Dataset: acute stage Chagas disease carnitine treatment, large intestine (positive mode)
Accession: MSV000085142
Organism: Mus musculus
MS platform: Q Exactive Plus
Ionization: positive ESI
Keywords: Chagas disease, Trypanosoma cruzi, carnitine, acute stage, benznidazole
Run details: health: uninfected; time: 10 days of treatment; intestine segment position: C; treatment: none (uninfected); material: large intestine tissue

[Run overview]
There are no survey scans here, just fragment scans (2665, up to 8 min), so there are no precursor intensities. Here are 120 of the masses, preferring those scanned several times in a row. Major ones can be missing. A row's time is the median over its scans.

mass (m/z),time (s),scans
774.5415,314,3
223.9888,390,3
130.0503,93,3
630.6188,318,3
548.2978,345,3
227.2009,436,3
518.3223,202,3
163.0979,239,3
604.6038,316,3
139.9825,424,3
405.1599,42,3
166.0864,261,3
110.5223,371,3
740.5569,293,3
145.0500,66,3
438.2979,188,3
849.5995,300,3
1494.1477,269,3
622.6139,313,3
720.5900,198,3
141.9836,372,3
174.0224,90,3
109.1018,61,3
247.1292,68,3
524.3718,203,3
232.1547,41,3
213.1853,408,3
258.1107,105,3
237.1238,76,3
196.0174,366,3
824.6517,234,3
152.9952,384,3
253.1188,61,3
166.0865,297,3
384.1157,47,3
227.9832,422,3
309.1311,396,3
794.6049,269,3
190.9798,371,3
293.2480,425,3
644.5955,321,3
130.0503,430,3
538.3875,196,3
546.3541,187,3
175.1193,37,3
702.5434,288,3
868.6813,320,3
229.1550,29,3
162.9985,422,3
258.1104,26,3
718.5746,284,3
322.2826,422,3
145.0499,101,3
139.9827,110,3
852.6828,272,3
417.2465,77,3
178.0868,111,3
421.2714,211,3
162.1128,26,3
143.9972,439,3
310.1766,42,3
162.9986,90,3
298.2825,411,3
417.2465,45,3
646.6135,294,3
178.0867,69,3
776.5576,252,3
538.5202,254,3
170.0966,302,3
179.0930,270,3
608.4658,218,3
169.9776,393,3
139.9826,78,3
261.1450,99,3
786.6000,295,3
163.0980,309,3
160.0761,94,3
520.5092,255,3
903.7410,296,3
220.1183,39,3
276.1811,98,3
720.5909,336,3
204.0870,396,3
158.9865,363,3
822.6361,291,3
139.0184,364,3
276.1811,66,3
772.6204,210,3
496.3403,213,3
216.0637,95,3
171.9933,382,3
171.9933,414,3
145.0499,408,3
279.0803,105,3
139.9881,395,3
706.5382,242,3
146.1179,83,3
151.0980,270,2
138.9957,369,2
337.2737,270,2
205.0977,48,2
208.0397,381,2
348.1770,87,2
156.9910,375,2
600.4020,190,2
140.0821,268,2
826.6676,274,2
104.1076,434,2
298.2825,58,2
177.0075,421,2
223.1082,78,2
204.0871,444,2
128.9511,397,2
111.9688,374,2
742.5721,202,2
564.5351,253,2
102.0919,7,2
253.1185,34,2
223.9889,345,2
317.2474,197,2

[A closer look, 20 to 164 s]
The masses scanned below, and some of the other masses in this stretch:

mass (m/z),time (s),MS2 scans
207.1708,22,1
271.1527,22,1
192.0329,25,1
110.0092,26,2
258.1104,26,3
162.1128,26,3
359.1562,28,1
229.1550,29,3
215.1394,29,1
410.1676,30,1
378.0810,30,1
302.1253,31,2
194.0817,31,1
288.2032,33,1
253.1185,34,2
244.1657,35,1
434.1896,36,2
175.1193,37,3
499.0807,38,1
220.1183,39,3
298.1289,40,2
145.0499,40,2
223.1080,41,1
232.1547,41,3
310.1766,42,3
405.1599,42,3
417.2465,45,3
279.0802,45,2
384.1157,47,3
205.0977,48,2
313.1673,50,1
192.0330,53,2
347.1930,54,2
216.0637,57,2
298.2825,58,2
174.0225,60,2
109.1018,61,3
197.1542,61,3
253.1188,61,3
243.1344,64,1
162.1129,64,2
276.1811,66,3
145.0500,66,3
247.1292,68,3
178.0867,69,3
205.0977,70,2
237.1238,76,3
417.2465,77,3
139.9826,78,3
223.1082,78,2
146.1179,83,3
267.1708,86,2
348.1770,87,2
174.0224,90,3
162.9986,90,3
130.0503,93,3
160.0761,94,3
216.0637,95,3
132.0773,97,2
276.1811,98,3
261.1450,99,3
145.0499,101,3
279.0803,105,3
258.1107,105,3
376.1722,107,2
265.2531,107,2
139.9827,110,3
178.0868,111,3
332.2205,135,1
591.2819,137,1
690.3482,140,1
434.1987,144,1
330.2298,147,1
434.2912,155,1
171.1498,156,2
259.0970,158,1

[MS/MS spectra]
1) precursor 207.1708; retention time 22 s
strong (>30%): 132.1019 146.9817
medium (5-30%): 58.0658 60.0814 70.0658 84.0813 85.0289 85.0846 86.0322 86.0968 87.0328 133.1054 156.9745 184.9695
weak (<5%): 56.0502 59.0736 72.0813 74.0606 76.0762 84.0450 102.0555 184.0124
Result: Best ion formula, uncertain: C9H23N2O3+.
Fragment ions: 58.0658 = C3H8N+; 60.0814 = C3H10N+; 70.0658 = C4H8N+; 72.0813 = C4H10N+; 84.0813 = C5H10N+; 85.0289 = C4H5O2+; 86.0968 = C5H12N+; 132.1019 = C6H14NO2+

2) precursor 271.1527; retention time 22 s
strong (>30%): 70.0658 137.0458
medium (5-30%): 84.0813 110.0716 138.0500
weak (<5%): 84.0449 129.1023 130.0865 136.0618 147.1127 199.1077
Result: By mass alone: 110.0716 C5H8N3+, 84.0813 C5H10N+, 70.0658 C4H8N+. Formula: undetermined. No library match.

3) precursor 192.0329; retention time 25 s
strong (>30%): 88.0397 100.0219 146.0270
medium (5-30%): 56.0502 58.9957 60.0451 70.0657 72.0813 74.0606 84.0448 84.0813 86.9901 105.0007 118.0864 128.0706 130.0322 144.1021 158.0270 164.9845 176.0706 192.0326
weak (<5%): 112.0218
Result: C6H10NO4S+; most likely C6H9NO4S as [M+H]+. No structure assigned. Likely class: Carboxylic acids and derivatives.
Chance of each structure for C6H9NO4S [M+H]+: 2-methyl-1,3-thiazolidine-2,4-dicarboxylic acid, CC1(C(=O)O)NC(C(=O)O)CS1: 0.30; 2-(carboxymethyl)-1,3-thiazolidine-4-carboxylic acid, O=C(O)CC1NC(C(=O)O)CS1: 0.12; thiomorpholine-3,5-dicarboxylic acid, O=C(O)C1CSCC(C(=O)O)N1: 0.09; thiomorpholine-2,5-dicarboxylic acid, O=C(O)C1CSC(C(=O)O)CN1: 0.05; not listed: 0.44
Fragment ions: 56.0502 = C3H6N+; 58.9957 = C2H3S+; 60.0451 = C2H6NO+; 70.0657 = C4H8N+; 72.0813 = C4H10N+; 74.0606 = C3H8NO+; 84.0448 = C4H6NO+; 84.0813 = C5H10N+; 86.9901 = C3H3OS+; 88.0397 = C3H6NO2+; 100.0219 = C4H6NS+; 105.0007 = C3H5O2S+; 112.0218 = C5H6NS+; 128.0706 = C6H10NO2+; 130.0322 = C5H8NOS+; 146.0270 = C5H8NO2S+; 192.0326 = precursor

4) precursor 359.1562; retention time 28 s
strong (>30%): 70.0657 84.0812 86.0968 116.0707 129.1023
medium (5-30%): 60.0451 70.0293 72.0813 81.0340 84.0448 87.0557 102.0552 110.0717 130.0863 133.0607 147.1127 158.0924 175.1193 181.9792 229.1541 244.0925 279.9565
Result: By mass alone: 158.0924 C6H12N3O2+, 147.1127 C6H15N2O2+, 116.0707 C5H10NO2+, 102.0552 C4H8NO2+, 87.0557 C3H7N2O+, 86.0968 C5H12N+, 84.0812 C5H10N+, 84.0448 C4H6NO+, 81.0340 C5H5O+, 72.0813 C4H10N+, 70.0657 C4H8N+, 70.0293 C3H4NO+, 60.0451 C2H6NO+. Ranked ion formulas (unconfirmed): C14H23N4O7+, score 0.25. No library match.

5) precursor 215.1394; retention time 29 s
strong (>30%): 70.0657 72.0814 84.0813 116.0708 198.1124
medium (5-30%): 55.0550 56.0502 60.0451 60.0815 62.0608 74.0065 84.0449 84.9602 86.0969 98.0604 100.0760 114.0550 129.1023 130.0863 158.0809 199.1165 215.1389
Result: The ion is C10H19N2O3+. Likely class: Carboxylic acids and derivatives. May be an in-source fragment.
Fragment ions: 55.0550 = C4H7+; 56.0502 = C3H6N+; 60.0451 = C2H6NO+; 60.0815 = C3H10N+; 62.0608 = C2H8NO+; 70.0657 = C4H8N+; 72.0814 = C4H10N+; 84.0449 = C4H6NO+; 84.0813 = C5H10N+; 86.0969 = C5H12N+; 98.0604 = C5H8NO+; 100.0760 = C5H10NO+; 114.0550 = C5H8NO2+; 116.0708 = C5H10NO2+; 129.1023 = C6H13N2O+; 130.0863 = C6H12NO2+; 158.0809 = C7H12NO3+; 198.1124 = C10H16NO3+; 215.1389 = precursor

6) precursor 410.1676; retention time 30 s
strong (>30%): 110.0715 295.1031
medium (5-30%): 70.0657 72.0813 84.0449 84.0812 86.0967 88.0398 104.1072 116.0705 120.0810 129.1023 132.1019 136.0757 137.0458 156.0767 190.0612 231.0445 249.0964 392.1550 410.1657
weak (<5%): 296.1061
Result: C17H24N5O7+; most likely C17H23N5O7 as [M+H]+. No structure assigned.
Chance of each structure for C17H23N5O7 [M+H]+: CC(=O)NC(CC(=O)O)C(=O)NC(Cc1cnc[nH]1)C(=O)N1CCCC1C(=O)O (in silico): 0.20; not listed: 0.80
Fragment ions: 70.0657 = C4H8N+; 72.0813 = C4H10N+; 84.0449 = C4H6NO+; 84.0812 = C5H10N+; 86.0967 = C5H12N+; 88.0398 = C3H6NO2+; 104.1072 = C5H14NO+; 110.0715 = C5H8N3+; 116.0705 = C5H10NO2+; 120.0810 = C8H10N+; 129.1023 = C6H13N2O+; 132.1019 = C6H14NO2+; 136.0757 = C8H10NO+; 156.0767 = C6H10N3O2+; 190.0612 = C9H8N3O2+; 295.1031 = C12H15N4O5+; 410.1657 = precursor

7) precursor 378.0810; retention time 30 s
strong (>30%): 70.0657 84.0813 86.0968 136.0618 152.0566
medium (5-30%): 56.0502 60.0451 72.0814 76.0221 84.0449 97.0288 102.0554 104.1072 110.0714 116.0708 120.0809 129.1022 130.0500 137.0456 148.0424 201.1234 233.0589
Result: Best ion formula, uncertain: C11H17N5O8P+.
Chance of each structure for C11H16N5O8P [M+H]+: COP(=O)(O)OCC1OC(n2cnc3c(=O)[nH]c(N)nc32)C(O)C1O: 0.08; COP(=O)(O)OC1C(CO)OC(n2cnc3c(=O)[nH]c(N)nc32)C1O: 0.04; not listed: 0.88
Fragment ions: 56.0502 = C3H6N+; 60.0451 = C2H6NO+; 70.0657 = C4H8N+; 72.0814 = C4H10N+; 84.0449 = C4H6NO+; 84.0813 = C5H10N+; 86.0968 = C5H12N+; 97.0288 = C5H5O2+; 102.0554 = C4H8NO2+; 104.1072 = C5H14NO+; 110.0714 = C5H8N3+; 116.0708 = C5H10NO2+; 120.0809 = C8H10N+; 129.1022 = C6H13N2O+; 130.0500 = C5H8NO3+; 201.1234 = C9H17N2O3+

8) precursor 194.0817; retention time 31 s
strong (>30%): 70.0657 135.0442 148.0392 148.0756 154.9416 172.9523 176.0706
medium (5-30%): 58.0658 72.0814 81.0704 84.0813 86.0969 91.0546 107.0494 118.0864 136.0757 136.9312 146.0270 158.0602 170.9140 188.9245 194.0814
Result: The ion is C10H12NO3+.
Fragment ions: 58.0658 = C3H8N+; 70.0657 = C4H8N+; 81.0704 = C6H9+; 91.0546 = C7H7+; 107.0494 = C7H7O+; 135.0442 = C8H7O2+; 136.0757 = C8H10NO+; 148.0392 = C8H6NO2+; 148.0756 = C9H10NO+; 158.0602 = C10H8NO+; 176.0706 = C10H10NO2+; 194.0814 = precursor

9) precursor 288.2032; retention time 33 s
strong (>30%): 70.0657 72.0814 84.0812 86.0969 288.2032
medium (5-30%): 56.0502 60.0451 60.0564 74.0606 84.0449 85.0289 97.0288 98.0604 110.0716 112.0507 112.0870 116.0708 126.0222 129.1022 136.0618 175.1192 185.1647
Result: C12H26N5O3+; most likely C12H25N5O3 as [M+H]+. No structure assigned. Likely class: Carboxylic acids and derivatives.
Fragment ions: 56.0502 = C3H6N+; 60.0451 = C2H6NO+; 70.0657 = C4H8N+; 72.0814 = C4H10N+; 74.0606 = C3H8NO+; 84.0449 = C4H6NO+; 84.0812 = C5H10N+; 85.0289 = C4H5O2+; 86.0969 = C5H12N+; 97.0288 = C5H5O2+; 98.0604 = C5H8NO+; 110.0716 = C5H8N3+; 112.0507 = C4H6N3O+; 112.0870 = C5H10N3+; 116.0708 = C5H10NO2+; 129.1022 = C6H13N2O+; 136.0618 = C5H6N5+; 175.1192 = C6H15N4O2+; 185.1647 = C10H21N2O+; 288.2032 = precursor

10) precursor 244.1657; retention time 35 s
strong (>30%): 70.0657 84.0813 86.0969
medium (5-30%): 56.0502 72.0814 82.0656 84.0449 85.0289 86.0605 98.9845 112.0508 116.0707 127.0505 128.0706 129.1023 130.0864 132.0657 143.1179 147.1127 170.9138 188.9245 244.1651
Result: C11H22N3O3+; most likely C11H21N3O3 as [M+H]+. No structure assigned. Likely class: Carboxylic acids and derivatives.
Chance of each structure for C11H21N3O3 [M+H]+: Lysylproline, NCCCCC(N)C(=O)N1CCCC1C(=O)O: 0.27; prolyllysine, NCCCCC(NC(=O)C1CCCN1)C(=O)O: 0.08; not listed: 0.65
Fragment ions: 56.0502 = C3H6N+; 70.0657 = C4H8N+; 72.0814 = C4H10N+; 82.0656 = C5H8N+; 84.0449 = C4H6NO+; 84.0813 = C5H10N+; 85.0289 = C4H5O2+; 86.0605 = C4H8NO+; 86.0969 = C5H12N+; 112.0508 = C4H6N3O+; 116.0707 = C5H10NO2+; 127.0505 = C5H7N2O2+; 128.0706 = C6H10NO2+; 129.1023 = C6H13N2O+; 130.0864 = C6H12NO2+; 132.0657 = C5H10NO3+; 143.1179 = C7H15N2O+; 147.1127 = C6H15N2O2+; 244.1651 = precursor

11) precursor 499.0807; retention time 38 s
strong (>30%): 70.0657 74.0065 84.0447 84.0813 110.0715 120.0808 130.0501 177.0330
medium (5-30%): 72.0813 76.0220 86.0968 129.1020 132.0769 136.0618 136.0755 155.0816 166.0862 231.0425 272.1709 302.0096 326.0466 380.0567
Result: By mass alone: 130.0501 C5H8NO3+, 120.0808 C8H10N+, 110.0715 C5H8N3+, 86.0968 C5H12N+, 84.0813 C5H10N+, 84.0447 C4H6NO+, 72.0813 C4H10N+, 70.0657 C4H8N+. Formula: undetermined. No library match.

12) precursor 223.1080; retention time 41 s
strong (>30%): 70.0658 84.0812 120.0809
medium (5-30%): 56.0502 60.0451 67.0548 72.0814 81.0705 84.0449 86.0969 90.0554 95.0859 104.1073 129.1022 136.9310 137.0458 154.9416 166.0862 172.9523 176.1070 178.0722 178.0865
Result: [M+H]+ of C11H14N2O3; probably Glycyl-phenylalanine, NCC(=O)NC(Cc1ccccc1)C(=O)O or a near isomer. Likely class: Carboxylic acids and derivatives.
Fragment ions: 56.0502 = C3H6N+; 60.0451 = C2H6NO+; 67.0548 = C5H7+; 70.0658 = C4H8N+; 72.0814 = C4H10N+; 81.0705 = C6H9+; 84.0449 = C4H6NO+; 84.0812 = C5H10N+; 86.0969 = C5H12N+; 90.0554 = C3H8NO2+; 95.0859 = C7H11+; 120.0809 = C8H10N+; 166.0862 = C9H12NO2+; 178.0865 = C10H12NO2+

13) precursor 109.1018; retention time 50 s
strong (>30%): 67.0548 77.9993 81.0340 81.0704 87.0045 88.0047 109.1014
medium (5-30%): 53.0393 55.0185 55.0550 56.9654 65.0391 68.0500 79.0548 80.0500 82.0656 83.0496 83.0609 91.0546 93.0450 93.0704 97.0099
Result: The ion is C8H13+. May be an in-source fragment. Much of the strong signal is not assigned to this ion.

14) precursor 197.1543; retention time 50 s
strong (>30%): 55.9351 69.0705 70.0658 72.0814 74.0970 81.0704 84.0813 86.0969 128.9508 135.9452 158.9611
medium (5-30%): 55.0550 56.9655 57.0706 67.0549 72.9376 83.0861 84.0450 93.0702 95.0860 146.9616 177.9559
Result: By mass alone: 95.0860 C7H11+, 93.0702 C7H9+, 83.0861 C6H11+, 81.0704 C6H9+, 74.0970 C4H12N+, 69.0705 C5H9+, 67.0549 C5H7+, 57.0706 C4H9+, 55.0550 C4H7+. Formula: undetermined. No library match.

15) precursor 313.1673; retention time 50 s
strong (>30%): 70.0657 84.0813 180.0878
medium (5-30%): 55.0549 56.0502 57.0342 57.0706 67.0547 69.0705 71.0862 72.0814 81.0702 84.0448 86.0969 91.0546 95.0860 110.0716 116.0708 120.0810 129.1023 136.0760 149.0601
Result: By mass alone: 120.0810 C8H10N+, 116.0708 C5H10NO2+, 110.0716 C5H8N3+, 95.0860 C7H11+, 91.0546 C7H7+, 86.0969 C5H12N+, 84.0813 C5H10N+, 84.0448 C4H6NO+, 81.0702 C6H9+, 72.0814 C4H10N+, 71.0862 C5H11+, 70.0657 C4H8N+, 69.0705 C5H9+, 67.0547 C5H7+, 57.0706 C4H9+, 57.0342 C3H5O+, 56.0502 C3H6N+, 55.0549 C4H7+. Formula: undetermined. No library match.

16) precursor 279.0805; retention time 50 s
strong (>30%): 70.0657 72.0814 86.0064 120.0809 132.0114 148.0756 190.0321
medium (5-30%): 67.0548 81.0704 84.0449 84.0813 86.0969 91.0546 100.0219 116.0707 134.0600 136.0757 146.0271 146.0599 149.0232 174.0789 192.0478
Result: Tentatively O=C(O)C1CSC(Cc2c[nH]c3ccc(O)cc23)N1 (C13H14N2O3S, [M+H]+). Likely class: Carboxylic acids and derivatives. This scan alone may not settle the call.
Chance of each structure for C13H14N2O3S [M+H]+: O=C(O)C1CSC(Cc2c[nH]c3ccc(O)cc23)N1: 0.65; not listed: 0.35
Fragment ions: 67.0548 = C5H7+; 70.0657 = C4H8N+; 72.0814 = C4H10N+; 81.0704 = C6H9+; 84.0449 = C4H6NO+; 84.0813 = C5H10N+; 86.0064 = C3H4NS+; 91.0546 = C7H7+; 100.0219 = C4H6NS+; 116.0707 = C5H10NO2+; 120.0809 = C8H10N+; 132.0114 = C4H6NO2S+; 134.0600 = C8H8NO+; 136.0757 = C8H10NO+; 146.0271 = C5H8NO2S+; 146.0599 = C9H8NO+; 148.0756 = C9H10NO+; 149.0232 = C8H5O3+; 174.0789 = C10H10N2O+•; 190.0321 = C10H8NOS+; 192.0478 = C10H10NOS+

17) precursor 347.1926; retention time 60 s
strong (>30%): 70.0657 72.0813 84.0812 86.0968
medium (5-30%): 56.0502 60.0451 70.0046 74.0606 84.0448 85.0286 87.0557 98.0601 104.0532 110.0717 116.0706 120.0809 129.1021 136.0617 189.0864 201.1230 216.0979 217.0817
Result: C14H27N4O6+; most likely C14H26N4O6 as [M+H]+. No structure assigned.
Fragment ions: 56.0502 = C3H6N+; 60.0451 = C2H6NO+; 70.0657 = C4H8N+; 72.0813 = C4H10N+; 74.0606 = C3H8NO+; 84.0448 = C4H6NO+; 84.0812 = C5H10N+; 85.0286 = C4H5O2+; 86.0968 = C5H12N+; 87.0557 = C3H7N2O+; 98.0601 = C5H8NO+; 110.0717 = C5H8N3+; 116.0706 = C5H10NO2+; 120.0809 = C8H10N+; 129.1021 = C6H13N2O+; 136.0617 = C4H10NO4+; 201.1230 = C9H17N2O3+; 216.0979 = C8H14N3O4+; 217.0817 = C8H13N2O5+

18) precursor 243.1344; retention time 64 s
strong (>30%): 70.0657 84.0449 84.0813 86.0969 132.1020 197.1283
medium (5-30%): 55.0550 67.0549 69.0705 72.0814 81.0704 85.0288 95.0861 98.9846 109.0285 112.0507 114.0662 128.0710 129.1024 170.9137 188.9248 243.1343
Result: C11H19N2O4+; most likely C11H18N2O4 as [M+H]+. No structure assigned. Likely class: Carboxylic acids and derivatives.
Chance of each structure for C11H18N2O4 [M+H]+: Pyroglutamylleucine, CC(C)CC(NC(=O)C1CCC(=O)N1)C(=O)O: 0.13; CC1OC(=O)C(C(C)C)N(C)C(=O)CNC1=O (in silico): 0.05; CC=C(NC=O)C(=O)NC(CC(C)C)C(=O)O (in silico): 0.04; not listed: 0.78
Fragment ions: 55.0550 = C4H7+; 67.0549 = C5H7+; 69.0705 = C5H9+; 70.0657 = C4H8N+; 72.0814 = C4H10N+; 81.0704 = C6H9+; 84.0449 = C4H6NO+; 84.0813 = C5H10N+; 85.0288 = C4H5O2+; 86.0969 = C5H12N+; 95.0861 = C7H11+; 109.0285 = C6H5O2+; 128.0710 = C6H10NO2+; 129.1024 = C6H13N2O+; 132.1020 = C6H14NO2+; 197.1283 = C10H17N2O2+; 243.1343 = precursor

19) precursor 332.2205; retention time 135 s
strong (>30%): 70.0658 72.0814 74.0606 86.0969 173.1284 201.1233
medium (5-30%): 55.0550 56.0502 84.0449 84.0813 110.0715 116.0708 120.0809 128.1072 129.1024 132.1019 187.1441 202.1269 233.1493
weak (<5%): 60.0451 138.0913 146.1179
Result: C15H30N3O5+; most likely C15H29N3O5 as [M+H]+. No structure assigned.
Chance of each structure for C15H29N3O5 [M+H]+: Val-Thr-Leu, CC(C)CC(NC(=O)C(NC(=O)C(N)C(C)C)C(C)O)C(=O)O: 0.13; Val-Thr-Ile, CCC(C)C(NC(=O)C(NC(=O)C(N)C(C)C)C(C)O)C(=O)O: 0.05; not listed: 0.82
Fragment ions: 55.0550 = C4H7+; 56.0502 = C3H6N+; 60.0451 = C2H6NO+; 70.0658 = C4H8N+; 72.0814 = C4H10N+; 74.0606 = C3H8NO+; 84.0449 = C4H6NO+; 84.0813 = C5H10N+; 86.0969 = C5H12N+; 110.0715 = C5H8N3+; 116.0708 = C5H10NO2+; 120.0809 = C8H10N+; 128.1072 = C7H14NO+; 129.1024 = C6H13N2O+; 132.1019 = C6H14NO2+; 138.0913 = C8H12NO+; 146.1179 = C7H16NO2+; 173.1284 = C8H17N2O2+; 187.1441 = C9H19N2O2+; 201.1233 = C9H17N2O3+; 233.1493 = C10H21N2O4+

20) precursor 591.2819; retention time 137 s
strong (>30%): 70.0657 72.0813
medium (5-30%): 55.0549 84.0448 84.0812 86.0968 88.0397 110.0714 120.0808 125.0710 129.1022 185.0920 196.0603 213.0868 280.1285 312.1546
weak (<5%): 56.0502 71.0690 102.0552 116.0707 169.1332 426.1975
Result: C27H39N6O9+; most likely C27H38N6O9 as [M+H]+. No structure assigned.
Chance of each structure for C27H38N6O9 [M+H]+: CC(C)C(NC(=O)C1CCCN1C(=O)C(N)CC(=O)O)C(=O)NC(CC(N)=O)C(=O)NC(Cc1ccccc1)C(=O)O (in silico): 0.21; not listed: 0.79
Fragment ions: 55.0549 = C4H7+; 56.0502 = C3H6N+; 70.0657 = C4H8N+; 72.0813 = C4H10N+; 84.0448 = C4H6NO+; 84.0812 = C5H10N+; 86.0968 = C5H12N+; 88.0397 = C3H6NO2+; 102.0552 = C4H8NO2+; 110.0714 = C5H8N3+; 116.0707 = C5H10NO2+; 120.0808 = C8H10N+; 125.0710 = C6H9N2O+; 129.1022 = C6H13N2O+; 169.1332 = C9H17N2O+; 185.0920 = C8H13N2O3+; 196.0603 = C9H10NO4+; 213.0868 = C9H13N2O4+; 426.1975 = C18H28N5O7+

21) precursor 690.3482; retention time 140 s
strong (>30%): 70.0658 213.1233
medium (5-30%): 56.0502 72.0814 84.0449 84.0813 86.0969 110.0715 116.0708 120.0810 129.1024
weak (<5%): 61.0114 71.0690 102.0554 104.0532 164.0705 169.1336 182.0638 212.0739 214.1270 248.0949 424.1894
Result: By mass alone: 120.0810 C8H10N+, 116.0708 C5H10NO2+, 110.0715 C5H8N3+, 86.0969 C5H12N+, 84.0813 C5H10N+, 84.0449 C4H6NO+, 72.0814 C4H10N+, 70.0658 C4H8N+, 56.0502 C3H6N+. Formula: undetermined. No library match.

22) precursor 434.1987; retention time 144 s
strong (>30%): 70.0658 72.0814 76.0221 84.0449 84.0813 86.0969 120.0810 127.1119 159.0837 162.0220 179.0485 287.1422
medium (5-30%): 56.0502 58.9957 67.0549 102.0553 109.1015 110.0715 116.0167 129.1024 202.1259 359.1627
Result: C18H32N3O7S+; most likely C18H31N3O7S as [M+H]+. No structure assigned. Likely class: Carboxylic acids and derivatives.
Chance of each structure for C18H31N3O7S [M+H]+: CCCCCC(=O)CCSCC(NC(=O)CCC(N)C(=O)O)C(=O)NCC(=O)O (in silico): 0.20; CCCCCC(CC=O)SCC(NC(=O)CCC(N)C(=O)O)C(=O)NCC(=O)O: 0.04; not listed: 0.76
Fragment ions: 56.0502 = C3H6N+; 58.9957 = C2H3S+; 67.0549 = C5H7+; 70.0658 = C4H8N+; 72.0814 = C4H10N+; 76.0221 = C2H6NS+; 84.0449 = C4H6NO+; 84.0813 = C5H10N+; 86.0969 = C5H12N+; 102.0553 = C4H8NO2+; 109.1015 = C8H13+; 110.0715 = C5H8N3+; 116.0167 = C4H6NOS+; 120.0810 = C8H10N+; 127.1119 = C8H15O+; 129.1024 = C6H13N2O+; 159.0837 = C8H15OS+; 162.0220 = C5H8NO3S+; 179.0485 = C5H11N2O3S+; 202.1259 = C10H20NOS+; 287.1422 = C13H23N2O3S+; 359.1627 = C16H27N2O5S+

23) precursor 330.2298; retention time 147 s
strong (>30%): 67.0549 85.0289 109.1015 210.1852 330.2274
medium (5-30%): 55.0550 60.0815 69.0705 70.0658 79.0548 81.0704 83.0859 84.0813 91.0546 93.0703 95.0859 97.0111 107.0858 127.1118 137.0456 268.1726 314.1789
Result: The ion is C17H32NO5+.
Fragment ions: 55.0550 = C4H7+; 60.0815 = C3H10N+; 67.0549 = C5H7+; 69.0705 = C5H9+; 70.0658 = C4H8N+; 79.0548 = C6H7+; 81.0704 = C6H9+; 83.0859 = C6H11+; 84.0813 = C5H10N+; 85.0289 = C4H5O2+; 91.0546 = C7H7+; 93.0703 = C7H9+; 95.0859 = C7H11+; 107.0858 = C8H11+; 109.1015 = C8H13+; 127.1118 = C8H15O+; 137.0456 = C4H9O5+; 210.1852 = C13H24NO+; 330.2274 = precursor

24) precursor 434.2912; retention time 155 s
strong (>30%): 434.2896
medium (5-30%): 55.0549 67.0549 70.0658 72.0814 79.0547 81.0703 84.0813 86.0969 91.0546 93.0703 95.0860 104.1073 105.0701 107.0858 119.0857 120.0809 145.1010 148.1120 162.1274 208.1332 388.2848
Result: Formula only (level 4): ion C25H40NO5+; adduct uncertain.
Fragment ions: 55.0549 = C4H7+; 67.0549 = C5H7+; 70.0658 = C4H8N+; 72.0814 = C4H10N+; 79.0547 = C6H7+; 81.0703 = C6H9+; 84.0813 = C5H10N+; 86.0969 = C5H12N+; 91.0546 = C7H7+; 93.0703 = C7H9+; 95.0860 = C7H11+; 104.1073 = C5H14NO+; 105.0701 = C8H9+; 107.0858 = C8H11+; 119.0857 = C9H11+; 120.0809 = C8H10N+; 145.1010 = C11H13+; 148.1120 = C10H14N+; 162.1274 = C11H16N+; 208.1332 = C12H18NO2+; 388.2848 = C24H38NO3+; 434.2896 = precursor

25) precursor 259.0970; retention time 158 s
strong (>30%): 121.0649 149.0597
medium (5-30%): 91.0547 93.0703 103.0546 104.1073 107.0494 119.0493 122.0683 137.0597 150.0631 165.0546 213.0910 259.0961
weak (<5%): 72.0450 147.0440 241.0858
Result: The ion is C15H15O4+. Likely class: Stilbenes.
Fragment ions: 91.0547 = C7H7+; 93.0703 = C7H9+; 103.0546 = C8H7+; 107.0494 = C7H7O+; 119.0493 = C8H7O+; 121.0649 = C8H9O+; 137.0597 = C8H9O2+; 149.0597 = C9H9O2+; 165.0546 = C9H9O3+; 213.0910 = C14H13O2+; 241.0858 = C15H13O3+; 259.0961 = precursor

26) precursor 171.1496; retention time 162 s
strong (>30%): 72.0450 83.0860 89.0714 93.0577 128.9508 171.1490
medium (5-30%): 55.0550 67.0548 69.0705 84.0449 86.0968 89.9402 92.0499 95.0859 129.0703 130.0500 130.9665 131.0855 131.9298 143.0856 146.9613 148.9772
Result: C9H19N2O+; most likely C9H18N2O as [M+H]+. No structure assigned.
Fragment ions: 55.0550 = C4H7+; 67.0548 = C5H7+; 69.0705 = C5H9+; 72.0450 = C3H6NO+; 83.0860 = C6H11+; 84.0449 = C4H6NO+; 86.0968 = C5H12N+; 89.0714 = C3H9N2O+; 92.0499 = C6H6N+; 93.0577 = C6H7N+•; 95.0859 = C7H11+; 171.1490 = precursor

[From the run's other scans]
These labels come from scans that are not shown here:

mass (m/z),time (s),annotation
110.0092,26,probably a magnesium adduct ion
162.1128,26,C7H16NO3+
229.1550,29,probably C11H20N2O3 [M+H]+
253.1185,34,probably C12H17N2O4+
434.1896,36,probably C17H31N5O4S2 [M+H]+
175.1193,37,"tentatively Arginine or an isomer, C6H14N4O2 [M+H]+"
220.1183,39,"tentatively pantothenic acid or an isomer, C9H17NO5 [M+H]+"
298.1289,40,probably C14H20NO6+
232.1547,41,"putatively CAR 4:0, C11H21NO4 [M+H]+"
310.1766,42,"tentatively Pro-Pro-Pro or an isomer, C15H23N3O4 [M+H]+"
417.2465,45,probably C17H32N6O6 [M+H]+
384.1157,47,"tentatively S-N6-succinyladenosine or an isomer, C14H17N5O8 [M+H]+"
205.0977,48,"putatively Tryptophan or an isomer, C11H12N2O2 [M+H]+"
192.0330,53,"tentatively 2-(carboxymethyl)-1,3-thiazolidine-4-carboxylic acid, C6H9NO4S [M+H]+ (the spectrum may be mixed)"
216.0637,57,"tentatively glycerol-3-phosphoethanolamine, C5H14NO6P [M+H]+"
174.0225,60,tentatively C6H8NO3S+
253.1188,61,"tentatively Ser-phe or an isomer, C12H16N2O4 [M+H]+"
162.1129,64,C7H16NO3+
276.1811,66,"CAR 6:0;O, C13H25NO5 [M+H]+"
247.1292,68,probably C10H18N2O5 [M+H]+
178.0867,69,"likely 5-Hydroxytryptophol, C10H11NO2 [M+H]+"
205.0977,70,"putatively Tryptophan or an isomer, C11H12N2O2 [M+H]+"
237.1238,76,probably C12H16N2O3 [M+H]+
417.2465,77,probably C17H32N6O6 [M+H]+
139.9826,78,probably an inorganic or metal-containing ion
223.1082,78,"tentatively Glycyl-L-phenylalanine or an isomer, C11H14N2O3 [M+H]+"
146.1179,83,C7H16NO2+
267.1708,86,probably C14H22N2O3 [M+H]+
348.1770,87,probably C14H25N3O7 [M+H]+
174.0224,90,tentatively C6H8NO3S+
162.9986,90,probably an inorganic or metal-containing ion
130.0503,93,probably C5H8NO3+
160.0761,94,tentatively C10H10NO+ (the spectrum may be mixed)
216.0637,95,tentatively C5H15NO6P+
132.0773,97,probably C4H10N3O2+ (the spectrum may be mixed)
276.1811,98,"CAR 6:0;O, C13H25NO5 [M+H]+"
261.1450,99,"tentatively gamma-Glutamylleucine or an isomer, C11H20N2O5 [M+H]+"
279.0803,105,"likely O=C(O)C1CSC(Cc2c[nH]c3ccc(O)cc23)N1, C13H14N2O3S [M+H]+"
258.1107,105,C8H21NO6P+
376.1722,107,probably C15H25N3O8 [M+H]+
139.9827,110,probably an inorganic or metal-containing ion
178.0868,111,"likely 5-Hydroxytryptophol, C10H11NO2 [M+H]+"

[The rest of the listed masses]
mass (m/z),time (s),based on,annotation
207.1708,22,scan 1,tentatively C9H23N2O3+
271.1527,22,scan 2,unknown
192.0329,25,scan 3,probably C6H9NO4S [M+H]+
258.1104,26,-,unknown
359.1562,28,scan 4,unknown
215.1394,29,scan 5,C10H19N2O3+
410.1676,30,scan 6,probably C17H23N5O7 [M+H]+
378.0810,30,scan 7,tentatively C11H17N5O8P+
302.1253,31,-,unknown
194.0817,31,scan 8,C10H12NO3+
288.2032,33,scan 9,probably C12H25N5O3 [M+H]+
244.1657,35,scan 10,probably C11H21N3O3 [M+H]+
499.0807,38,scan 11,unknown
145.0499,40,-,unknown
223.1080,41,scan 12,"likely Glycyl-phenylalanine or an isomer, C11H14N2O3 [M+H]+"
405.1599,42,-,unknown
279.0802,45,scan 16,"tentatively O=C(O)C1CSC(Cc2c[nH]c3ccc(O)cc23)N1, C13H14N2O3S [M+H]+"
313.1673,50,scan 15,unknown
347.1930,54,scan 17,probably C14H26N4O6 [M+H]+
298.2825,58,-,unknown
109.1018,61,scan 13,probably C8H13+ (the spectrum may be mixed)
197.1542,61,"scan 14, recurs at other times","unknown (perhaps background, or a peak's tail)"
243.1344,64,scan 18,probably C11H18N2O4 [M+H]+
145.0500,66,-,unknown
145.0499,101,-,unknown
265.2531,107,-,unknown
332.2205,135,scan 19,probably C15H29N3O5 [M+H]+
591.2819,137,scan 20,probably C27H38N6O9 [M+H]+
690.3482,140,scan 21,unknown
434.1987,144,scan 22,probably C18H31N3O7S [M+H]+
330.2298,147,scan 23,C17H32NO5+
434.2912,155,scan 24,C25H40NO5+
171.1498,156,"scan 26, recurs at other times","probably C9H18N2O [M+H]+ (perhaps background, or a peak's tail)"
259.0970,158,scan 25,C15H15O4+